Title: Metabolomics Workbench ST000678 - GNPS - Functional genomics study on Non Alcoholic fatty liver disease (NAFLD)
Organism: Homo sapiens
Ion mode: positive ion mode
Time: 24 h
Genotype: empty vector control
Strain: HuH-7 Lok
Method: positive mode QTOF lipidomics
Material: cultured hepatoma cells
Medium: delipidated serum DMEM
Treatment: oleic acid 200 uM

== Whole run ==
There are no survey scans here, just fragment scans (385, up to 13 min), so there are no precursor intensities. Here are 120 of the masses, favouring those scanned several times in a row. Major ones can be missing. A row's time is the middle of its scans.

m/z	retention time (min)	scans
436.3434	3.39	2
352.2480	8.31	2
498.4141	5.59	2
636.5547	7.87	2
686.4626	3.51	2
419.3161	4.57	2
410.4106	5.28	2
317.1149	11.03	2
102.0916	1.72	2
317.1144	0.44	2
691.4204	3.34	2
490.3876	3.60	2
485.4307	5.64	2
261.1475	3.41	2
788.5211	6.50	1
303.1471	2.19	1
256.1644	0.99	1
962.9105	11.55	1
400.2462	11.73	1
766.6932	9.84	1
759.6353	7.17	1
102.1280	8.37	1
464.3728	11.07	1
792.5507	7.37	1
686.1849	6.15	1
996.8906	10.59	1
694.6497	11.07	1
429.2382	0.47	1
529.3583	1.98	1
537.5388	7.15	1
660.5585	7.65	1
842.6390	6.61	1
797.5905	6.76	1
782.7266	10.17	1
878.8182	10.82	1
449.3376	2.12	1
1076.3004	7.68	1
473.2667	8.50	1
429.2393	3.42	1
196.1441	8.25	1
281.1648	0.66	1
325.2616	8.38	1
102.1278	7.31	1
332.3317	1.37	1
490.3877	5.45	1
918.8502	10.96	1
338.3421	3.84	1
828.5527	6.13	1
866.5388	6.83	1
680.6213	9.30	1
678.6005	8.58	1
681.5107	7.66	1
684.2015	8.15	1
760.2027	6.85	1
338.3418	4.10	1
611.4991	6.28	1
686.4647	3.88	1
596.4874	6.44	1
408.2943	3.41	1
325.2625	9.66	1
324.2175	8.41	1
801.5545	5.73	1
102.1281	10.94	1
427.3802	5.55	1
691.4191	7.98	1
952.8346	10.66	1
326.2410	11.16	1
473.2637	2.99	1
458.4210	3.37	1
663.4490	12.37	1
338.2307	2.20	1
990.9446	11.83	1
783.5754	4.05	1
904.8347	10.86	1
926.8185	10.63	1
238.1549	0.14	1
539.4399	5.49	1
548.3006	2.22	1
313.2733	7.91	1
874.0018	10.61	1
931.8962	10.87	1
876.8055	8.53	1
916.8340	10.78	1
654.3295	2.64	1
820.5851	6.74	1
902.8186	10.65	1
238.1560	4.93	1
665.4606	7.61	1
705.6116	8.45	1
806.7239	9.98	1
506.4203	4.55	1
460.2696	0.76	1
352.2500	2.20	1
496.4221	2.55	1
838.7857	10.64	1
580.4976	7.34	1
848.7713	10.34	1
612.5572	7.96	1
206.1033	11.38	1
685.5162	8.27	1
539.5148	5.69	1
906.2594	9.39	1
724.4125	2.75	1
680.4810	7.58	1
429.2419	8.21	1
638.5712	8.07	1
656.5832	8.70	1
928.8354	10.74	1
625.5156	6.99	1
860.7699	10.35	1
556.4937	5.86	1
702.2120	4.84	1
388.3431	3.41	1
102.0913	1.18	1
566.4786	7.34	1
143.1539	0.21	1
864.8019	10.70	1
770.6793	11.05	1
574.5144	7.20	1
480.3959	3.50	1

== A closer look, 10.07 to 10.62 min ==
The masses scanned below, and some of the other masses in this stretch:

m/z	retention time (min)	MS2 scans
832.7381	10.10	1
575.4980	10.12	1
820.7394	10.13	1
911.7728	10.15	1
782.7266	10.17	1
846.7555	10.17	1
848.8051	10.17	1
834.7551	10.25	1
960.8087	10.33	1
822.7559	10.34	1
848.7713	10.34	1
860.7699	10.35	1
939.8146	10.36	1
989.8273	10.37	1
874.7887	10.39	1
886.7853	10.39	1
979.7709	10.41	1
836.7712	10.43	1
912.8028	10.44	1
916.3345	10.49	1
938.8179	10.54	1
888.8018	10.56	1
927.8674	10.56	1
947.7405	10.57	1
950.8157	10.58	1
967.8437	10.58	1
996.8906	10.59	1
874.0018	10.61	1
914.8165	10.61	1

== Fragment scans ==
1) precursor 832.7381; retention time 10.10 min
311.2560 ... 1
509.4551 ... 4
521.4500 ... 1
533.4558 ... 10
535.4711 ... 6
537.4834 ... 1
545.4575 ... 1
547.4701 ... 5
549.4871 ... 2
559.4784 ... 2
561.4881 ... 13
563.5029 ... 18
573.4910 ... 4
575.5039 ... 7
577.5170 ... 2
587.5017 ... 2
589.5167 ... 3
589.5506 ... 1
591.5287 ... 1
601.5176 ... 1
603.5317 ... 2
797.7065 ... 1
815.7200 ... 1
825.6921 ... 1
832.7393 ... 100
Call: Level 3: TG 49:3 | C52H94O6 | [M+NH4]+.
Fragment ions: 311.2560 = C19H35O3+ | 509.4551 = C32H61O4+ | 533.4558 = C34H61O4+ | 535.4711 = C34H63O4+ | 537.4834 = C34H65O4+ | 547.4701 = C35H63O4+ | 549.4871 = C35H65O4+ | 561.4881 = C36H65O4+ | 563.5029 = C36H67O4+ | 575.5039 = C37H67O4+ | 577.5170 = C37H69O4+ | 587.5017 = C38H67O4+ | 589.5167 = C38H69O4+ | 601.5176 = C39H69O4+ | 603.5317 = C39H71O4+ | 832.7393 = precursor

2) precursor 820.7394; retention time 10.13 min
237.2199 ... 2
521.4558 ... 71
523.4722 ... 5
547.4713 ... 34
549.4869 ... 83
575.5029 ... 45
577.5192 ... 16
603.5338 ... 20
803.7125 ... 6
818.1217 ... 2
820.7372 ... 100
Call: triacylglycerol; TG 48:2; C51H94O6; [M+NH4]+. Sum composition; the individual chains are not resolved.
Fragment ions: 521.4558 = C33H61O4+ | 523.4722 = C33H63O4+ | 547.4713 = C35H63O4+ | 549.4869 = C35H65O4+ | 575.5029 = C37H67O4+ | 577.5192 = C37H69O4+ | 603.5338 = C39H71O4+ | 803.7125 = C51H95O6+ (loss of NH3) | 820.7372 = precursor

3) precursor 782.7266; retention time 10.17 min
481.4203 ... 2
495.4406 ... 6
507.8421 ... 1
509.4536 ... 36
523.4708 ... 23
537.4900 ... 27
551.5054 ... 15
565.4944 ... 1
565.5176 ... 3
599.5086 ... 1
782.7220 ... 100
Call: [M+NH4]+ of TG 45:0, C48H92O6 (rule-based lipid annotation). Sum composition; the individual chains are not resolved.
Fragment ions: 495.4406 = C31H59O4+ | 509.4536 = C32H61O4+ | 523.4708 = C33H63O4+ | 565.5176 = C36H69O4+ | 782.7220 = precursor

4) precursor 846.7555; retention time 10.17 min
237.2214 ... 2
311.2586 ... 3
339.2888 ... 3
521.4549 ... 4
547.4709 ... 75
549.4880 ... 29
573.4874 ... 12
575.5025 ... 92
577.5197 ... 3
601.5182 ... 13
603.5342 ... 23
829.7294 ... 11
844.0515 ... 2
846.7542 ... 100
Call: Level 3: TG 50:3 | C53H96O6 | [M+NH4]+. Only the total of carbons and double bonds is known.
Fragment ions: 521.4549 = C33H61O4+ | 547.4709 = C35H63O4+ | 549.4880 = C35H65O4+ | 573.4874 = C37H65O4+ | 575.5025 = C37H67O4+ | 601.5182 = C39H69O4+ | 603.5342 = C39H71O4+ | 846.7542 = precursor

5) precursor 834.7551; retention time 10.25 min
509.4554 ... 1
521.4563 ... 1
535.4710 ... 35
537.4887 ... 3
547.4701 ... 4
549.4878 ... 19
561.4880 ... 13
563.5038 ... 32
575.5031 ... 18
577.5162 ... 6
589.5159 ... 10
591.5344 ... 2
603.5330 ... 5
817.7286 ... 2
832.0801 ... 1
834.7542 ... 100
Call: Level 3: TG 49:2 | C52H96O6 | [M+NH4]+. Only the total of carbons and double bonds is known.
Fragment ions: 535.4710 = C34H63O4+ | 547.4701 = C35H63O4+ | 549.4878 = C35H65O4+ | 561.4880 = C36H65O4+ | 563.5038 = C36H67O4+ | 575.5031 = C37H67O4+ | 577.5162 = C37H69O4+ | 589.5159 = C38H69O4+ | 591.5344 = C38H71O4+ | 603.5330 = C39H71O4+ | 817.7286 = C52H97O6+ (loss of NH3) | 834.7542 = precursor

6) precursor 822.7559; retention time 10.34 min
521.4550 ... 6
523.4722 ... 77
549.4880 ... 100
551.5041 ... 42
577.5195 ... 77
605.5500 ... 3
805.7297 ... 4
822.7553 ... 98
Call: Level 3: TG 48:1 | C51H96O6 | [M+NH4]+. Only the total of carbons and double bonds is known.
Fragment ions: 521.4550 = C33H61O4+ | 523.4722 = C33H63O4+ | 549.4880 = C35H65O4+ | 577.5195 = C37H69O4+ | 822.7553 = precursor

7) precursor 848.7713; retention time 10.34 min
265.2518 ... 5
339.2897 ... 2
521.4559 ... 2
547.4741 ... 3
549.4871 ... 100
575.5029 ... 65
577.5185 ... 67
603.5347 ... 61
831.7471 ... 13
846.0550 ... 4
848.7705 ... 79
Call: [M+NH4]+ of TG 50:2, C53H98O6 (rule-based lipid annotation). Only the total of carbons and double bonds is known.
Fragment ions: 265.2518 = C18H33O+ | 549.4871 = C35H65O4+ | 575.5029 = C37H67O4+ | 577.5185 = C37H69O4+ | 603.5347 = C39H71O4+ | 848.7705 = precursor

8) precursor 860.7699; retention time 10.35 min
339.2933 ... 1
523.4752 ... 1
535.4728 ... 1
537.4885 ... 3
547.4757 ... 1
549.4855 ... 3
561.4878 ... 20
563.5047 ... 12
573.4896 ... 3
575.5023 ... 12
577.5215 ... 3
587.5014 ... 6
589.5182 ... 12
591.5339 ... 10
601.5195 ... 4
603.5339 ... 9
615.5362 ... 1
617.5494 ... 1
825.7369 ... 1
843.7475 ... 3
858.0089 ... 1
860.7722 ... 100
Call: Lipid: TG 51:3 (C54H98O6, [M+NH4]+). Sum composition; the individual chains are not resolved.
Fragment ions: 549.4855 = C35H65O4+ | 561.4878 = C36H65O4+ | 575.5023 = C37H67O4+ | 587.5014 = C38H67O4+ | 589.5182 = C38H69O4+ | 591.5339 = C38H71O4+ | 601.5195 = C39H69O4+ | 603.5339 = C39H71O4+ | 860.7722 = precursor

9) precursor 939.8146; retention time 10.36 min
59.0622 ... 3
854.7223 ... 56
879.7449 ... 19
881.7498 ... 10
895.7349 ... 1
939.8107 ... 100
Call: Best ion formula, uncertain: C59H107N2O6+. Another ion of the same compound would help confirm this. Confidence 0.76.
Fragment ions: 854.7223 = C54H96NO6+ (loss of C5H11N) | 939.8107 = precursor

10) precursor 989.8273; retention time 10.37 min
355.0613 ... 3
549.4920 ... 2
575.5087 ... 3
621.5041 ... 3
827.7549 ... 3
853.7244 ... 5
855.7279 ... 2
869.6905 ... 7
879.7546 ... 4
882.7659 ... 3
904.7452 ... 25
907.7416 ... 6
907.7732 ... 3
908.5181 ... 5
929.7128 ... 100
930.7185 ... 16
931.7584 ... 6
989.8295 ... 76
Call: Best ion formula, uncertain: C63H109N2O6+. Another ion of the same compound would help confirm this.

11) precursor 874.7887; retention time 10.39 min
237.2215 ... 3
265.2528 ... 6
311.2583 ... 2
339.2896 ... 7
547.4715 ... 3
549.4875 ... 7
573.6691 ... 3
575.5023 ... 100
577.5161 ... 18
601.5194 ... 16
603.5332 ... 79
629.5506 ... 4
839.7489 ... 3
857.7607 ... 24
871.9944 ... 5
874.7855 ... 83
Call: [M+NH4]+ of TG 52:3, C55H100O6 (rule-based lipid annotation).
Fragment ions: 265.2528 = C18H33O+ | 339.2896 = C21H39O3+ | 549.4875 = C35H65O4+ | 575.5023 = C37H67O4+ | 577.5161 = C37H69O4+ | 601.5194 = C39H69O4+ | 603.5332 = C39H71O4+ | 874.7855 = precursor

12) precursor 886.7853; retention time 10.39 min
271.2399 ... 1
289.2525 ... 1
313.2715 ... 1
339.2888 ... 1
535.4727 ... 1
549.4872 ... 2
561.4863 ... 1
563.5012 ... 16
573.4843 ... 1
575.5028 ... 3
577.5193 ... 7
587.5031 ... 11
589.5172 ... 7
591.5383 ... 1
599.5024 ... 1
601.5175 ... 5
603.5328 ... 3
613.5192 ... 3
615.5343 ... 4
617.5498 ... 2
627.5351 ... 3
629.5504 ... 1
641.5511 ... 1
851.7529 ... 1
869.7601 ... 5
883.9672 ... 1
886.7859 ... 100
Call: Level 3: TG 53:4 | C56H100O6 | [M+NH4]+. Only the total of carbons and double bonds is known.
Fragment ions: 289.2525 = C20H33O+ | 339.2888 = C21H39O3+ | 549.4872 = C35H65O4+ | 561.4863 = C36H65O4+ | 563.5012 = C36H67O4+ | 573.4843 = C37H65O4+ | 575.5028 = C37H67O4+ | 577.5193 = C37H69O4+ | 587.5031 = C38H67O4+ | 589.5172 = C38H69O4+ | 599.5024 = C39H67O4+ | 601.5175 = C39H69O4+ | 603.5328 = C39H71O4+ | 613.5192 = C40H69O4+ | 615.5343 = C40H71O4+ | 617.5498 = C40H73O4+ | 627.5351 = C41H71O4+ | 629.5504 = C41H73O4+ | 869.7601 = C56H101O6+ (loss of NH3) | 886.7859 = precursor

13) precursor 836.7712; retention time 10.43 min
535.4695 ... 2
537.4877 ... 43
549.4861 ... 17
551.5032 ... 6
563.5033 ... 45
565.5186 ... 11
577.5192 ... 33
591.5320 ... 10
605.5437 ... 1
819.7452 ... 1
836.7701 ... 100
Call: Level 3: TG 49:1 | C52H98O6 | [M+NH4]+. Sum composition; the individual chains are not resolved.
Fragment ions: 535.4695 = C34H63O4+ | 537.4877 = C34H65O4+ | 549.4861 = C35H65O4+ | 551.5032 = C35H67O4+ | 563.5033 = C36H67O4+ | 565.5186 = C36H69O4+ | 577.5192 = C37H69O4+ | 591.5320 = C38H71O4+ | 836.7701 = precursor

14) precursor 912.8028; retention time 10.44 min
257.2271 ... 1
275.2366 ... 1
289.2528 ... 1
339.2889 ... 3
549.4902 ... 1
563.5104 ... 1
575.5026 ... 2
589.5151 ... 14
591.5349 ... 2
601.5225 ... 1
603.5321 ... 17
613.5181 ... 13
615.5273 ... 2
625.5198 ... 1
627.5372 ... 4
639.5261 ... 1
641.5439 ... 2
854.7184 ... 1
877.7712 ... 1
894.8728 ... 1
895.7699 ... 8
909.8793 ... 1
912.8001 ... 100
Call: Lipid: TG 55:5 (C58H102O6, [M+NH4]+). Sum composition; the individual chains are not resolved.
Fragment ions: 275.2366 = C19H31O+ | 289.2528 = C20H33O+ | 339.2889 = C21H39O3+ | 575.5026 = C37H67O4+ | 589.5151 = C38H69O4+ | 603.5321 = C39H71O4+ | 613.5181 = C40H69O4+ | 895.7699 = C58H103O6+ (loss of NH3) | 912.8001 = precursor

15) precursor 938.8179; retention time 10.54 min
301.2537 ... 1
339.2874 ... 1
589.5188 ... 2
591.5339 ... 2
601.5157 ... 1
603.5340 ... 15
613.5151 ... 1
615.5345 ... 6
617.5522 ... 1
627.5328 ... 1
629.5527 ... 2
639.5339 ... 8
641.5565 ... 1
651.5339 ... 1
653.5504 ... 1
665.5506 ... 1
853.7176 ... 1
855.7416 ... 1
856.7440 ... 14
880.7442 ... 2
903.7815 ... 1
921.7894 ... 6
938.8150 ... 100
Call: Lipid: TG 57:6 (C60H104O6, [M+NH4]+).
Fragment ions: 339.2874 = C21H39O3+ | 589.5188 = C38H69O4+ | 591.5339 = C38H71O4+ | 601.5157 = C39H69O4+ | 603.5340 = C39H71O4+ | 613.5151 = C40H69O4+ | 615.5345 = C40H71O4+ | 627.5328 = C41H71O4+ | 639.5339 = C42H71O4+ | 651.5339 = C43H71O4+ | 653.5504 = C43H73O4+ | 665.5506 = C44H73O4+ | 880.7442 = C57H100O6+• | 921.7894 = C60H105O6+ (loss of NH3) | 938.8150 = precursor

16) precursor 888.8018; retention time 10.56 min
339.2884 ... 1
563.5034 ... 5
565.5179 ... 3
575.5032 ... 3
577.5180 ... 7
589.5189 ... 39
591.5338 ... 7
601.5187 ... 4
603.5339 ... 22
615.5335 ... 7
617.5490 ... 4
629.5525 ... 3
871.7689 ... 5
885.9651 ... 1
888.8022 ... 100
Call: triacylglycerol; TG 53:3; C56H102O6; [M+NH4]+.
Fragment ions: 563.5034 = C36H67O4+ | 565.5179 = C36H69O4+ | 575.5032 = C37H67O4+ | 577.5180 = C37H69O4+ | 589.5189 = C38H69O4+ | 591.5338 = C38H71O4+ | 601.5187 = C39H69O4+ | 603.5339 = C39H71O4+ | 615.5335 = C40H71O4+ | 617.5490 = C40H73O4+ | 871.7689 = C56H103O6+ (loss of NH3) | 888.8022 = precursor

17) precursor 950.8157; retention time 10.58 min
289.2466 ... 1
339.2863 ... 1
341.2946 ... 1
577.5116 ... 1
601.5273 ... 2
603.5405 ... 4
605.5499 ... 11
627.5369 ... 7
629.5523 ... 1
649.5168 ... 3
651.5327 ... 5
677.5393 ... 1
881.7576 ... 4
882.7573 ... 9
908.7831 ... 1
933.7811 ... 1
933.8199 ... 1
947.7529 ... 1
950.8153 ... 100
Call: Ion formula C61H108NO6+; adduct and structure open. Confidence 1.00. Class: Glycerolipids.
Fragment ions: 605.5499 = C39H73O4+ | 629.5523 = C44H71NO+• | 649.5168 = C43H69O4+ | 651.5327 = C43H71O4+ | 881.7576 = C57H101O6+ (loss of C4H7N) | 908.7831 = C59H104O6+• | 950.8153 = precursor

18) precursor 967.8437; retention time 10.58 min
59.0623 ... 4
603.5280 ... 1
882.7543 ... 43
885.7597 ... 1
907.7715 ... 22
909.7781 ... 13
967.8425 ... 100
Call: Ion formula C61H111N2O6+; adduct and structure open. Another ion of the same compound would help confirm this.

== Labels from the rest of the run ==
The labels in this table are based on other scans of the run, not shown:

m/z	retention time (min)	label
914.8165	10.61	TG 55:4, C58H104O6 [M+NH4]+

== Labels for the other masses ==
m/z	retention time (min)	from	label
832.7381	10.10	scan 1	TG 49:3, C52H94O6 [M+NH4]+
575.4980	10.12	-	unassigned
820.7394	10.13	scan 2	TG 48:2, C51H94O6 [M+NH4]+
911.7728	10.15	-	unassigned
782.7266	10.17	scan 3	TG 45:0, C48H92O6 [M+NH4]+
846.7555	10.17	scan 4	TG 50:3, C53H96O6 [M+NH4]+
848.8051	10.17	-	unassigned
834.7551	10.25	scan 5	TG 49:2, C52H96O6 [M+NH4]+
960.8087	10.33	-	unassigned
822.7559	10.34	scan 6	TG 48:1, C51H96O6 [M+NH4]+
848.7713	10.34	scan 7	TG 50:2, C53H98O6 [M+NH4]+
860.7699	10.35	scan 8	TG 51:3, C54H98O6 [M+NH4]+
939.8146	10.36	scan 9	tentatively C59H107N2O6+
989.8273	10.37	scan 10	tentatively C63H109N2O6+
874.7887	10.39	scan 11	TG 52:3, C55H100O6 [M+NH4]+
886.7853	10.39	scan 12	TG 53:4, C56H100O6 [M+NH4]+
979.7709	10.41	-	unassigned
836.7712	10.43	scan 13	TG 49:1, C52H98O6 [M+NH4]+
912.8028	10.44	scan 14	TG 55:5, C58H102O6 [M+NH4]+
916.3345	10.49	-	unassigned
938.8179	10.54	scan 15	TG 57:6, C60H104O6 [M+NH4]+
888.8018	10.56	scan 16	TG 53:3, C56H102O6 [M+NH4]+
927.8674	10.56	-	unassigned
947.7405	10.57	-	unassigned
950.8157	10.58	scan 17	C61H108NO6+
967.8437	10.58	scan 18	probably C61H111N2O6+
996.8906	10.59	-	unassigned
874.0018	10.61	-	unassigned